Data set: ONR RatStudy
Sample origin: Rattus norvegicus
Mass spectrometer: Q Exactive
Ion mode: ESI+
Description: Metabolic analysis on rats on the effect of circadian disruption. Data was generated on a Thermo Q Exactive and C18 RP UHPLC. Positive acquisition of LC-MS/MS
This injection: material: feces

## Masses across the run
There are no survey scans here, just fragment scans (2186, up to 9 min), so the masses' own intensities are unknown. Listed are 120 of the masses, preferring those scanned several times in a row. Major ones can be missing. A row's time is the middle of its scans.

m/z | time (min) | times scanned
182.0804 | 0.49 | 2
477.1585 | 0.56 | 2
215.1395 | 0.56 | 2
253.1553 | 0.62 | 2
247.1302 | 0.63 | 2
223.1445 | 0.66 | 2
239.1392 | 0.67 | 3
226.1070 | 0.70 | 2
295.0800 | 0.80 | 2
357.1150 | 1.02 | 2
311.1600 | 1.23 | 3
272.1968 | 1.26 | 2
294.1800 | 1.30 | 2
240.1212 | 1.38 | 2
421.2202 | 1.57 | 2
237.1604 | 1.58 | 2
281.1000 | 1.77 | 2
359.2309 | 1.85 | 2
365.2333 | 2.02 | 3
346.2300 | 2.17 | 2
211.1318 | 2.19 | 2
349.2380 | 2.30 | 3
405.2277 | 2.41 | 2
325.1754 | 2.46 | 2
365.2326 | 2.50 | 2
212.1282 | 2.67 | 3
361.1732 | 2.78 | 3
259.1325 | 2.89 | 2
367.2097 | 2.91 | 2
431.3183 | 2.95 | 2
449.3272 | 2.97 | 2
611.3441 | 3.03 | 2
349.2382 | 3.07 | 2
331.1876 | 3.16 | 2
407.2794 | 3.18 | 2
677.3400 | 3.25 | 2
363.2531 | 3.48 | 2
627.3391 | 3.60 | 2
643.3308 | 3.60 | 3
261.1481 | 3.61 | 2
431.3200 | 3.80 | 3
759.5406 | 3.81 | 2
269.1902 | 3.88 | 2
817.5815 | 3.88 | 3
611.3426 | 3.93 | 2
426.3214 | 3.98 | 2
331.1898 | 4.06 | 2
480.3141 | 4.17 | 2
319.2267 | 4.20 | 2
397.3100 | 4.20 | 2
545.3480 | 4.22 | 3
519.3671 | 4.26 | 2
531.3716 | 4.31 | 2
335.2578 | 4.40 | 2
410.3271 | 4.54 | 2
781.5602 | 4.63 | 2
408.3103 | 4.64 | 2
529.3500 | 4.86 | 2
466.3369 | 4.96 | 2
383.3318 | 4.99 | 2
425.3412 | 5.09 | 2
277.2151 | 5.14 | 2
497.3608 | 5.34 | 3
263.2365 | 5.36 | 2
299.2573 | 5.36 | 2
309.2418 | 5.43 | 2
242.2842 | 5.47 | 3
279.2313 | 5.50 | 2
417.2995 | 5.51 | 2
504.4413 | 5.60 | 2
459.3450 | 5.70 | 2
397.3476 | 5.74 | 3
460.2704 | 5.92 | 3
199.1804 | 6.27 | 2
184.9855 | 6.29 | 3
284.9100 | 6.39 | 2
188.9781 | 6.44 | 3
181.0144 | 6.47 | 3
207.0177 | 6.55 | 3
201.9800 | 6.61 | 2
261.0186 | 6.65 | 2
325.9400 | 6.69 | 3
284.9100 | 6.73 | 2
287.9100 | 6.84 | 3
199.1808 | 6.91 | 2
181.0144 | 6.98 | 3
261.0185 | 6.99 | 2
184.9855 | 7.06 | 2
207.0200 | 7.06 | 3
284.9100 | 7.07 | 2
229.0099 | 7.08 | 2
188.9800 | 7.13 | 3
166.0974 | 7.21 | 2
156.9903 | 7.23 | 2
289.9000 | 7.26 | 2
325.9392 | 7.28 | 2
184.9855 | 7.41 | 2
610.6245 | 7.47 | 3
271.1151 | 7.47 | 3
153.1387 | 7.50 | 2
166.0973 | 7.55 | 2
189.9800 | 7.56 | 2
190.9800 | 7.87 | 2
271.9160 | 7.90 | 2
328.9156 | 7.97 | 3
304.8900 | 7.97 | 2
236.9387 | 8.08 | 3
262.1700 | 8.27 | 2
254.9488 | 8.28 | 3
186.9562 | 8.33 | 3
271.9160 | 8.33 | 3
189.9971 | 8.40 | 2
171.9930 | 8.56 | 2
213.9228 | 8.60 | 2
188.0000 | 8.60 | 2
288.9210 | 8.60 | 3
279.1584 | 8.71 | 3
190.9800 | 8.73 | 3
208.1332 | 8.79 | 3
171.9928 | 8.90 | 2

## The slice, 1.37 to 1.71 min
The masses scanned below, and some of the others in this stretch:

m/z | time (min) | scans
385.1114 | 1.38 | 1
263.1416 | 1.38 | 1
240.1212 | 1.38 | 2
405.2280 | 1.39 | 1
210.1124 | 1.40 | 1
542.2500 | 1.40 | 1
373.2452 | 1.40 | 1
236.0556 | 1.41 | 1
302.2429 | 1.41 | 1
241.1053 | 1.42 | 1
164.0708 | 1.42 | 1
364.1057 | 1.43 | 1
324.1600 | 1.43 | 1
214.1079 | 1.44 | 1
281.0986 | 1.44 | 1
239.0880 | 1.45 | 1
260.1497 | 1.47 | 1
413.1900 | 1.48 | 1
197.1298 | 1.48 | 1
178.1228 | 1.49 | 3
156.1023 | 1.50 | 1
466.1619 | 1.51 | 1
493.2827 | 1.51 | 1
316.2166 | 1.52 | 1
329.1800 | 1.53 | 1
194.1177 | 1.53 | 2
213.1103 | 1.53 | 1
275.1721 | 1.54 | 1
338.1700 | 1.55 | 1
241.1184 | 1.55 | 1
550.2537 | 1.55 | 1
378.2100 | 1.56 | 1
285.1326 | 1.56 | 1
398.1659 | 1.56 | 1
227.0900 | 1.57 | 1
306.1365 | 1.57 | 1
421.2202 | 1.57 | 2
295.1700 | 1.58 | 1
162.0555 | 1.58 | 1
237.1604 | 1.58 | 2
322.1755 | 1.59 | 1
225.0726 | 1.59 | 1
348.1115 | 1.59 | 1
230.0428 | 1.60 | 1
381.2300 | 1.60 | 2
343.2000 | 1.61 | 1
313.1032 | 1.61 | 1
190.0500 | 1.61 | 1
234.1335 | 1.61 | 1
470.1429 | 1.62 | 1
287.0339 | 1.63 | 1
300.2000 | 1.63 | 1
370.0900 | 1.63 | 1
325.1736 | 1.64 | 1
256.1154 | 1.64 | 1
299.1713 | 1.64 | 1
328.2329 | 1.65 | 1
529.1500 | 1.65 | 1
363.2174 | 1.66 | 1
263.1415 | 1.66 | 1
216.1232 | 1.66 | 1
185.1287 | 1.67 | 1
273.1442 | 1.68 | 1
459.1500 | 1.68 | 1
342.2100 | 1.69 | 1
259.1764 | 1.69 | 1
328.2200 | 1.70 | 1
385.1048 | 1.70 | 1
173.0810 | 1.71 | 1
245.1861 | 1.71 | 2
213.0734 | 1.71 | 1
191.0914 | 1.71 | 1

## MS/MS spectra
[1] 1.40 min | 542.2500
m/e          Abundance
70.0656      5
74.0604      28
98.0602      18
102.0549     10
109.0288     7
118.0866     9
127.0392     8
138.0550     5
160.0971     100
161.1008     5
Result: Low-mass fragments fit 118.0866 C5H12NO2+, 102.0549 C4H8NO2+, 74.0604 C3H8NO+.

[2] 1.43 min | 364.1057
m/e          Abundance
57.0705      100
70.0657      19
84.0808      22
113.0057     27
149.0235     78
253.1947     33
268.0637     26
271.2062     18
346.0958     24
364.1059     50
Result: Mass differences fit H2O to 346.0958. Low-mass fragments fit 84.0808 C5H10N+, 70.0657 C4H8N+, 57.0705 C4H9+. Possible markers: 84.0808 (lysine or pipecolate immonium), 70.0657 (proline immonium).

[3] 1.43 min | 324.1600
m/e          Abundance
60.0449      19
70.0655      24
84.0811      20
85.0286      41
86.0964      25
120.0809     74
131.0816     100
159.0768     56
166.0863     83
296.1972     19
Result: Low-mass fragments fit 120.0809 C8H10N+, 86.0964 C5H12N+, 85.0286 C4H5O2+, 84.0811 C5H10N+, 70.0655 C4H8N+, 60.0449 C2H6NO+. Possible markers: 120.0809 (phenylalanine immonium), 86.0964 (leucine or isoleucine immonium), 84.0811 (lysine or pipecolate immonium).

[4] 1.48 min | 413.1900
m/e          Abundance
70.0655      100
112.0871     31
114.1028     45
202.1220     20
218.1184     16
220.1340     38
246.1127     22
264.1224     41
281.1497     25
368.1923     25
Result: Mass differences fit C5H8O4 to 281.1497. Low-mass fragments fit 70.0655 C4H8N+. Possible markers: 70.0655 (proline immonium).

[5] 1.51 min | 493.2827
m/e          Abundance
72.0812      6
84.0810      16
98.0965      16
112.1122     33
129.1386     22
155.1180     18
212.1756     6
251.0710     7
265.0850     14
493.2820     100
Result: Tentatively O=C1C2c3cc(ccc3OC2c2ccc(O)cc2)C2CC(O)=NCCCN1CCCCNCCCN2 or a related isomer (C28H36N4O4, [M+H]+).
Peak assignments: m/z 72.0812 C4H10N+; m/z 84.0810 C5H10N+; m/z 98.0965 C6H12N+; m/z 112.1122 C7H14N+; m/z 129.1386 C7H17N2+; m/z 155.1180 C8H15N2O+; m/z 212.1756 C11H22N3O+; m/z 251.0710 C16H11O3+; m/z 265.0850 C17H13O3+; m/z 493.2820 C28H37N4O4+ (precursor)
Ranked candidates for C28H36N4O4 [M+H]+: O=C1C2c3cc(ccc3OC2c2ccc(O)cc2)C2CC(O)=NCCCN1CCCCNCCCN2 0.36; O=C1CC2NCCCNCCCCN(CCCN1)C(=O)C1c3c(cccc32)OC1c1ccc(O)cc1 0.12; O=C1CC2NCCCNCCCCN(CCCN1)C(=O)C=Cc1ccc(O)c(c1)Oc1ccc2cc1 0.09; O=C1CC2NCCCCNCCCN(CCCN1)C(=O)C1c3cc2ccc3OC1c1ccc(O)cc1 0.06; not listed 0.37

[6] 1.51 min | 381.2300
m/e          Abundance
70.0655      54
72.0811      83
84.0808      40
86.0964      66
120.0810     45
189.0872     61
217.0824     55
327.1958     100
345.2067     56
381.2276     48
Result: Low-mass fragments fit 120.0810 C8H10N+, 86.0964 C5H12N+, 84.0808 C5H10N+, 72.0811 C4H10N+, 70.0655 C4H8N+. Possible markers: 120.0810 (phenylalanine immonium), 86.0964 (leucine or isoleucine immonium), 84.0808 (lysine or pipecolate immonium).

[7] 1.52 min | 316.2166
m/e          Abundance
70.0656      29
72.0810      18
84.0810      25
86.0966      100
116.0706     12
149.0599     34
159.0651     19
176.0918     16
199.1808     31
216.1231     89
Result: Low-mass fragments fit 116.0706 C5H10NO2+, 86.0966 C5H12N+, 84.0810 C5H10N+, 72.0810 C4H10N+, 70.0656 C4H8N+. Possible markers: 86.0966 (leucine or isoleucine immonium), 84.0810 (lysine or pipecolate immonium), 70.0656 (proline immonium).

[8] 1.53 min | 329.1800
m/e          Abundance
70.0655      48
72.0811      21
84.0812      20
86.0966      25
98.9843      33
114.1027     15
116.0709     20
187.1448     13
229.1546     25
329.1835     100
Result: Tentatively Asn-Val-Pro, CC(C)C(NC(=O)C(N)CC(N)=O)C(=O)N1CCCC1C(=O)O or a related isomer (C14H24N4O5, [M+H]+). A better scan would help confirm this.
Peak assignments: m/z 70.0655 C4H8N+; m/z 72.0811 C4H10N+; m/z 84.0812 C5H10N+; m/z 86.0966 C5H12N+; m/z 114.1027 C5H12N3+; m/z 116.0709 C5H10NO2+; m/z 187.1448 C9H19N2O2+ (loss of C5H6N2O3); m/z 229.1546 C11H21N2O3+ (loss of C3H4N2O2); m/z 329.1835 C14H25N4O5+ (precursor)

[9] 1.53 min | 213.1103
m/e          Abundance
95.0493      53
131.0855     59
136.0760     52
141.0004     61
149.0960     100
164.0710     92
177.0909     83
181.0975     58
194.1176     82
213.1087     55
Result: Unknown.

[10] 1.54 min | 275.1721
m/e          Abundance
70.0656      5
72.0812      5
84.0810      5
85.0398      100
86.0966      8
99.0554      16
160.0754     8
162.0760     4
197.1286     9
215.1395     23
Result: Low-mass fragments fit 99.0554 C4H7N2O+, 86.0966 C5H12N+, 85.0398 C3H5N2O+, 84.0810 C5H10N+, 72.0812 C4H10N+. Formula candidates: C11H23N4O4+ 0.10.

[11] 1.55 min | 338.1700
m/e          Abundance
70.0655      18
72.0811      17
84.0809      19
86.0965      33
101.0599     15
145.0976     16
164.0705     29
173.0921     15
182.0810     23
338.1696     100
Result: C16H24N3O5+; most likely C16H23N3O5 as [M+H]+. No structure assigned.
Peak assignments: m/z 70.0655 C4H8N+; m/z 72.0811 C4H10N+; m/z 84.0809 C5H10N+; m/z 86.0965 C5H12N+; m/z 101.0599 C5H9O2+; m/z 145.0976 C6H13N2O2+ (loss of C10H11NO3); m/z 164.0705 C9H10NO2+ (loss of C7H14N2O3); m/z 173.0921 C7H13N2O3+ (loss of C9H11NO2); m/z 182.0810 C9H12NO3+ (loss of C7H12N2O2); m/z 338.1696 C16H24N3O5+ (precursor)

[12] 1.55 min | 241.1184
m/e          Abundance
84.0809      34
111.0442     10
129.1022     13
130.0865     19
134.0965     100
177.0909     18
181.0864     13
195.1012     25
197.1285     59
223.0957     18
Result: C11H17N2O4+; most likely C11H16N2O4 as [M+H]+. No structure assigned. Class: Carboxylic acids and derivatives. A better scan would help confirm this.
Peak assignments: m/z 84.0809 C5H10N+ (loss of C6H7NO4); m/z 111.0442 C6H7O2+ (loss of C5H10N2O2); m/z 129.1022 C6H13N2O+ (loss of C5H4O3); m/z 130.0865 C6H12NO2+ (loss of C5H5NO2); m/z 134.0965 C9H12N+ (loss of C2H5NO4); m/z 181.0864 C10H13O3+ (loss of CH4N2O); m/z 197.1285 C10H17N2O2+ (loss of CO2)
Ranked candidates for C11H16N2O4 [M+H]+: NC(CCCCn1cccc1C(=O)O)C(=O)O (in silico) 0.10; not listed 0.90

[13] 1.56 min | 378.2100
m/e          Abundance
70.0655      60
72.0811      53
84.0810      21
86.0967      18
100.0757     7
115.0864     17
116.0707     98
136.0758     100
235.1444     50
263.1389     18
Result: Low-mass fragments fit 116.0707 C5H10NO2+, 115.0864 C5H11N2O+, 86.0967 C5H12N+, 84.0810 C5H10N+, 72.0811 C4H10N+, 70.0655 C4H8N+. Possible markers: 86.0967 (leucine or isoleucine immonium), 84.0810 (lysine or pipecolate immonium), 70.0655 (proline immonium).

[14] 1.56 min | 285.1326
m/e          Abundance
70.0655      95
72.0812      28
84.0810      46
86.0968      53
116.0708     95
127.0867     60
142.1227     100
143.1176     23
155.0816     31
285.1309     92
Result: Low-mass fragments fit 116.0708 C5H10NO2+, 86.0968 C5H12N+, 84.0810 C5H10N+, 72.0812 C4H10N+, 70.0655 C4H8N+. Possible markers: 86.0968 (leucine or isoleucine immonium), 84.0810 (lysine or pipecolate immonium), 70.0655 (proline immonium).

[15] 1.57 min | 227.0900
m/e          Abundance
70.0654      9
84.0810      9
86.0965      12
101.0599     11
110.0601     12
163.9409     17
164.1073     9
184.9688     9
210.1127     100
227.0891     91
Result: Low-mass fragments fit 84.0810 C5H10N+, 70.0654 C4H8N+.

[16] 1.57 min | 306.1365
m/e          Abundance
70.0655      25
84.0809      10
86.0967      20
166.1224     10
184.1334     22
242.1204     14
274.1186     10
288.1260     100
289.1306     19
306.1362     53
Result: Mass differences fit H2O to 288.1260, CH2O2 + H2O to 242.1204. Formula candidates: C13H24NO5S+ 0.79. Top candidate: [M+H]+ of C13H23NO5S. If C13H24NO5S+: fragments: 288.1260 C13H22NO4S+, 242.1204 C12H20NO2S+, 184.1334 C10H18NO2+, 166.1224 C10H16NO+, 86.0967 C5H12N+, 84.0809 C5H10N+, 70.0655 C4H8N+.

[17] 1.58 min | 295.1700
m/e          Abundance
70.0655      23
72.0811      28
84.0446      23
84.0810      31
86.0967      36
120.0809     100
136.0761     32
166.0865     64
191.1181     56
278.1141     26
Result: Low-mass fragments fit 120.0809 C8H10N+, 86.0967 C5H12N+, 84.0810 C5H10N+, 84.0446 C4H6NO+, 72.0811 C4H10N+, 70.0655 C4H8N+. Possible markers: 120.0809 (phenylalanine immonium), 86.0967 (leucine or isoleucine immonium), 84.0810 (lysine or pipecolate immonium).

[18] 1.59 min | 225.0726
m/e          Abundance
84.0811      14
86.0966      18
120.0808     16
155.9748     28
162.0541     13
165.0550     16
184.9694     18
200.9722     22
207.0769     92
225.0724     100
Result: Not annotated.

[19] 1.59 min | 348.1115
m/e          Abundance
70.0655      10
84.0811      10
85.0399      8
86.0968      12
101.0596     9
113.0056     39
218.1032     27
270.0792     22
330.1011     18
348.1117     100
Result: Mass differences fit H2O to 330.1011. Low-mass fragments fit 86.0968 C5H12N+, 85.0399 C3H5N2O+, 84.0811 C5H10N+, 70.0655 C4H8N+. Possible markers: 86.0968 (leucine or isoleucine immonium), 84.0811 (lysine or pipecolate immonium), 70.0655 (proline immonium). Formula candidates: C15H18N5O3S+ 0.24.

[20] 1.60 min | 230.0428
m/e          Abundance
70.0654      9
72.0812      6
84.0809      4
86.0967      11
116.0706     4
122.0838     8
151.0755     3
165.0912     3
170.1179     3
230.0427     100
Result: Ion formula probably C10H9NNaO4+. Another ion of the same compound would help confirm this.

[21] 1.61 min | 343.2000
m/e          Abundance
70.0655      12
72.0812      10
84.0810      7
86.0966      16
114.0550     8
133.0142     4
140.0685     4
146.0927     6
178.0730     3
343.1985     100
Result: C15H27N4O5+; most likely C15H26N4O5 as [M+H]+. No structure assigned. A better scan would help confirm this.
Peak assignments: m/z 70.0655 C4H8N+; m/z 72.0812 C4H10N+; m/z 84.0810 C5H10N+; m/z 86.0966 C5H12N+; m/z 114.0550 C5H8NO2+; m/z 140.0685 C5H8N4O+•; m/z 146.0927 C5H12N3O2+ (loss of C10H15NO3); m/z 178.0730 C9H10N2O2+•; m/z 343.1985 C15H27N4O5+ (precursor)
Ranked candidates for C15H26N4O5 [M+H]+: Asn-Ile-Pro, CCC(C)C(NC(=O)C(N)CC(N)=O)C(=O)N1CCCC1C(=O)O 0.10; Asn-Leu-Pro, CC(C)CC(NC(=O)C(N)CC(N)=O)C(=O)N1CCCC1C(=O)O 0.05; not listed 0.85

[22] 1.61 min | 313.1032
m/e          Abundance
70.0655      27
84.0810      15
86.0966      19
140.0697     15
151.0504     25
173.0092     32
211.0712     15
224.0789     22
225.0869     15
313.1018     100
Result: Ion formula probably C14H13N6O3+. A better scan would help confirm this.

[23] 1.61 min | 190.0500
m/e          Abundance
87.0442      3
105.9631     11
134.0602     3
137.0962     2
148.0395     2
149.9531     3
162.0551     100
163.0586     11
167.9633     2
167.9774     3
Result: Tentatively Kynurenic acid, O=C(O)c1cc(=O)c2ccccc2[nH]1 or a related isomer (C10H7NO3, [M+H]+).
Peak assignments: m/z 162.0551 C9H8NO2+ (loss of CO)
Ranked candidates for C10H7NO3 [M+H]+: Kynurenic acid, O=C(O)c1cc(=O)c2ccccc2[nH]1 0.27; 8-hydroxy-2-quinolinecarboxylic acid, O=C(O)c1ccc2cccc(O)c2n1 0.05; not listed 0.68

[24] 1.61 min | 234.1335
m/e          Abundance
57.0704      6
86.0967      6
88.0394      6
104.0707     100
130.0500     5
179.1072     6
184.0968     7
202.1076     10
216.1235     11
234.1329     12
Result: Tentatively Methyl pantothenate, COC(=O)CCNC(=O)C(O)C(C)(C)CO (C10H19NO5, [M+H]+). Class: Carboxylic acids and derivatives.
Peak assignments: m/z 57.0704 C4H9+ (loss of C6H11NO5); m/z 86.0967 C5H12N+ (loss of C5H8O5); m/z 88.0394 C3H6NO2+ (loss of C7H14O3); m/z 104.0707 C4H10NO2+ (loss of C6H10O3); m/z 130.0500 C5H8NO3+ (loss of C5H12O2); m/z 184.0968 C9H14NO3+; m/z 202.1076 C9H16NO4+ (loss of CH4O); m/z 216.1235 C10H18NO4+ (loss of H2O); m/z 234.1329 C10H20NO5+ (precursor)
Ranked candidates for C10H19NO5 [M+H]+: Methyl pantothenate, COC(=O)CCNC(=O)C(O)C(C)(C)CO 0.63; not listed 0.37

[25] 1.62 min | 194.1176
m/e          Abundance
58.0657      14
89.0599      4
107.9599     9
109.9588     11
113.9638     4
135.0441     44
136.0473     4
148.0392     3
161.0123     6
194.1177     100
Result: C11H16NO2+; most likely C11H15NO2 as [M+H]+. No structure assigned.
Peak assignments: m/z 58.0657 C3H8N+ (loss of C8H8O2); m/z 135.0441 C8H7O2+ (loss of C3H9N); m/z 194.1177 C11H16NO2+ (precursor)

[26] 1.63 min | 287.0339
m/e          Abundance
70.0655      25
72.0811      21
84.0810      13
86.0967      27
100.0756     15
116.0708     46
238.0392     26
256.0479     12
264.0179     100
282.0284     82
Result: Low-mass fragments fit 86.0967 C5H12N+, 84.0810 C5H10N+, 72.0811 C4H10N+, 70.0655 C4H8N+. Possible markers: 86.0967 (leucine or isoleucine immonium), 70.0655 (proline immonium).

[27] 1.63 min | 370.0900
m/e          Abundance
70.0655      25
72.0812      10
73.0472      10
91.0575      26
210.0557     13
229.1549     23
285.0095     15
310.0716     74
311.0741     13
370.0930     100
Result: Low-mass fragments fit 72.0812 C4H10N+, 70.0655 C4H8N+. Possible markers: 70.0655 (proline immonium). Formula candidates: C20H17FNO3S+ 0.08.

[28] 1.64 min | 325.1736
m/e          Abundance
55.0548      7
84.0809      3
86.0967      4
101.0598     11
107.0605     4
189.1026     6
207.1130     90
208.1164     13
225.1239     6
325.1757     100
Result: Ion formula probably C16H25N2O5+. A better scan would help confirm this.
Peak assignments: m/z 55.0548 C4H7+; m/z 86.0967 C5H12N+; m/z 101.0598 C5H9O2+; m/z 107.0605 C6H7N2+; m/z 189.1026 C11H13N2O+ (loss of C5H12O4); m/z 207.1130 C11H15N2O2+ (loss of C5H10O3); m/z 225.1239 C11H17N2O3+ (loss of C5H8O2); m/z 325.1757 C16H25N2O5+ (precursor)

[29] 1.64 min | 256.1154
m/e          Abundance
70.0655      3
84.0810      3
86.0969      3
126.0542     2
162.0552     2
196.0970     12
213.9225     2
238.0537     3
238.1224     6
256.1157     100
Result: Elutes with scan 24, and together they fit one molecule, C10H19NO5, as [M+H]+ there and [M+Na]+ here. The ion is then C10H19NNaO5+.
Peak assignments: m/z 70.0655 C4H8N+ (loss of C6H11NaO5); m/z 84.0810 C5H10N+ (loss of C5H9NaO5); m/z 86.0969 C5H12N+ (loss of C5H7NaO5); m/z 126.0542 C6H8NO2+; m/z 196.0970 C10H14NO3+; m/z 256.1157 C10H19NNaO5+ (precursor)

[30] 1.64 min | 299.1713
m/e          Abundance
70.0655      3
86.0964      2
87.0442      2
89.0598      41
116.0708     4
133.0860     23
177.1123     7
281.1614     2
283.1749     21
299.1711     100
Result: Formula candidates: C13H23N4O4+ 0.76. Top candidate: [M+H]+ of C13H22N4O4. If C13H23N4O4+: peaks explained: 281.1614 C13H21N4O3+, 133.0860 C6H13O3+, 116.0708 C5H10NO2+, 89.0598 C4H9O2+, 87.0442 C4H7O2+, 86.0964 C5H12N+, 70.0655 C4H8N+.

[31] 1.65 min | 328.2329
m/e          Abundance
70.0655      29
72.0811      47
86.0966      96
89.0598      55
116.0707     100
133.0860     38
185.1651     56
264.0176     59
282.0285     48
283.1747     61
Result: Ion formula probably C14H34NO7+. A better scan would help confirm this.
Peak assignments: m/z 89.0598 C4H9O2+; m/z 133.0860 C6H13O3+; m/z 283.1747 C12H27O7+ (loss of C2H7N)

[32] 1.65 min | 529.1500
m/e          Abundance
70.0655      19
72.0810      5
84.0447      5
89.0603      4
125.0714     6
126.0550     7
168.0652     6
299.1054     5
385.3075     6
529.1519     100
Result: Ion formula probably C24H29N6O2S3+. A better scan would help confirm this.
Peak assignments: m/z 70.0655 C4H8N+; m/z 72.0810 C4H10N+; m/z 84.0447 C4H6NO+; m/z 125.0714 C6H9N2O+; m/z 126.0550 C6H8NO2+; m/z 168.0652 C6H8N4O2+•; m/z 299.1054 C14H15N6S+; m/z 529.1519 C24H29N6O2S3+ (precursor)
Ranked candidates for C24H28N6O2S3 [M+H]+: CN1CCN(c2ccc(S(=O)(=O)c3ccc(N4CCN(C)CC4)c(N=C=S)c3)cc2N=C=S)CC1 0.34; not listed 0.66

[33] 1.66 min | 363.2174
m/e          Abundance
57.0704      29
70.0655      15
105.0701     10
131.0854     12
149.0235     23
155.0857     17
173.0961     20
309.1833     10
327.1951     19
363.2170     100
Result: Mass differences fit 2 H2O to 327.1951. Low-mass fragments fit 155.0857 C12H11+, 131.0854 C10H11+, 105.0701 C8H9+, 70.0655 C4H8N+, 57.0704 C4H9+. Possible markers: 70.0655 (proline immonium).

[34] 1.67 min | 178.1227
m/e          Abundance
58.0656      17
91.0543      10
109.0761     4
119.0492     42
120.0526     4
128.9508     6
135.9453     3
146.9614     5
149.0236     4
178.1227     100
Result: Tentatively trimethyl(phenacyl)azanium, C[N+](C)(C)CC(=O)c1ccccc1 (C11H16NO, [M]+).
Peak assignments: m/z 58.0656 C3H8N+ (loss of C8H8O); m/z 91.0543 C7H7+ (loss of C4H9NO); m/z 119.0492 C8H7O+ (loss of C3H9N); m/z 178.1227 C11H16NO+ (precursor)
Ranked candidates for C11H16NO [M]+: trimethyl(phenacyl)azanium, C[N+](C)(C)CC(=O)c1ccccc1 0.61; not listed 0.39

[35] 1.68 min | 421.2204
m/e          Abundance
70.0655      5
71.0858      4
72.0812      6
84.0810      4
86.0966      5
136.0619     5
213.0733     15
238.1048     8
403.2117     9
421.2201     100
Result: Mass differences fit H2O to 403.2117. Low-mass fragments fit 86.0966 C5H12N+, 84.0810 C5H10N+, 72.0812 C4H10N+, 71.0858 C5H11+, 70.0655 C4H8N+. Possible markers: 86.0966 (leucine or isoleucine immonium), 84.0810 (lysine or pipecolate immonium), 70.0655 (proline immonium).

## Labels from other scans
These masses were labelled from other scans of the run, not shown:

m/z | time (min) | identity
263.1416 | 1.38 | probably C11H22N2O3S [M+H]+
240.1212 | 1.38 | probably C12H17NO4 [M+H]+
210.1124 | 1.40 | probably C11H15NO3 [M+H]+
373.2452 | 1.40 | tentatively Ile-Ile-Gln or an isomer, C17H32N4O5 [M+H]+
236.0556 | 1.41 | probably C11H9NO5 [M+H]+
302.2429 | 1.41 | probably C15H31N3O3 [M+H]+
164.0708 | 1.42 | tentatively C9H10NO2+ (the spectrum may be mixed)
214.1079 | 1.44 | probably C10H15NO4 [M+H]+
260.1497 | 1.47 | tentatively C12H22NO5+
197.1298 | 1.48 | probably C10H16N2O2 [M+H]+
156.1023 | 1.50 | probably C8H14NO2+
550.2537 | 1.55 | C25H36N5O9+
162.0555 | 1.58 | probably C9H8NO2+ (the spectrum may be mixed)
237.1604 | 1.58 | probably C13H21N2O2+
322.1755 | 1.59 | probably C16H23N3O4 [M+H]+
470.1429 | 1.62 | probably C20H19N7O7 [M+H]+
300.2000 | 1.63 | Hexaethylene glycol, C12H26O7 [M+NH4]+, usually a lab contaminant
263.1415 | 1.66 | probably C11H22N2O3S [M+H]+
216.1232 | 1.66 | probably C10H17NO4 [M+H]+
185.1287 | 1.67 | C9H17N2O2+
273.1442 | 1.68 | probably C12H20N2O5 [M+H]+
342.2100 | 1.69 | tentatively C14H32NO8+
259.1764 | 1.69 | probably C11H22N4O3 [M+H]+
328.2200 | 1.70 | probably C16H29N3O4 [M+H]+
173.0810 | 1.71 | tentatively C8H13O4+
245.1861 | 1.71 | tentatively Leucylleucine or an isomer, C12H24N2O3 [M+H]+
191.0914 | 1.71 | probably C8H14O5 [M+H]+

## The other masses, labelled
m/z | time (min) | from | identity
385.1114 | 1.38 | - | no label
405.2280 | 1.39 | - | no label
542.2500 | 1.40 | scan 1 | no label
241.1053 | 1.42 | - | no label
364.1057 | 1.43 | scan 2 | no label
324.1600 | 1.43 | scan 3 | no label
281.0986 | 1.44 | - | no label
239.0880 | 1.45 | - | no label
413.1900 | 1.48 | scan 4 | no label
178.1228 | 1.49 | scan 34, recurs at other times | tentatively trimethyl(phenacyl)azanium, C11H16NO [M]+ (perhaps background, or a peak's tail)
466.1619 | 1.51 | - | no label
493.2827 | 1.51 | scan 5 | tentatively O=C1C2c3cc(ccc3OC2c2ccc(O)cc2)C2CC(O)=NCCCN1CCCCNCCCN2 or an isomer, C28H36N4O4 [M+H]+
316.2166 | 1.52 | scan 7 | no label
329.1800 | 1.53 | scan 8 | tentatively Asn-Val-Pro or an isomer, C14H24N4O5 [M+H]+
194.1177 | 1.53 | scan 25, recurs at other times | probably C11H15NO2 [M+H]+ (perhaps background, or a peak's tail)
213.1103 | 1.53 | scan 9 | no label
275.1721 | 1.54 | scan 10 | no label
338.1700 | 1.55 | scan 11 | probably C16H23N3O5 [M+H]+
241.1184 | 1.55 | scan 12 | probably C11H16N2O4 [M+H]+
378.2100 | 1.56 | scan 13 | no label
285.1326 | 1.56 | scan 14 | no label
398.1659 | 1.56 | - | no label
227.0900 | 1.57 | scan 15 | no label
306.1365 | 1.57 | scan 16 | no label
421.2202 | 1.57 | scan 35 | no label
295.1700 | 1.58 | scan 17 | no label
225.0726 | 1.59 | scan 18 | no label
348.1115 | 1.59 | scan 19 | no label
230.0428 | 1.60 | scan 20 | tentatively C10H9NNaO4+
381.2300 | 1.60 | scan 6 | no label
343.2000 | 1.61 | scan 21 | probably C15H26N4O5 [M+H]+
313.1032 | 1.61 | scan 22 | tentatively C14H13N6O3+
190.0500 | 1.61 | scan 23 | tentatively Kynurenic acid or an isomer, C10H7NO3 [M+H]+
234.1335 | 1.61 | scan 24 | tentatively Methyl pantothenate, C10H19NO5 [M+H]+
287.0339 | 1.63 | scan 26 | no label
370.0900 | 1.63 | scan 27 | no label
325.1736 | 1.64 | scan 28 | tentatively C16H25N2O5+
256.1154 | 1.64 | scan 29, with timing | probably [M+Na]+ of the molecule that gives 234.1335 (tentatively Methyl pantothenate)
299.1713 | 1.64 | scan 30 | no label
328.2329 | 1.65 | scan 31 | tentatively C14H34NO7+, in a PEG-type series, so probably a contaminant
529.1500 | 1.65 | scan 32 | tentatively C24H29N6O2S3+
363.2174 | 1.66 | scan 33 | no label
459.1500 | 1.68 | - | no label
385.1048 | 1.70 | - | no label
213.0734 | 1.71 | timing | probably [M+Na]+ of the molecule that gives 191.0914 (C8H14O5)

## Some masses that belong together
- At 1.61 min, 2 masses probably come from one molecule, tentatively Methyl pantothenate (C10H19NO5): 234.1335 [M+H]+ and 256.1154 [M+Na]+.
- At 1.71 min, 2 masses probably come from one molecule, C8H14O5: 191.0914 [M+H]+ and 213.0734 [M+Na]+.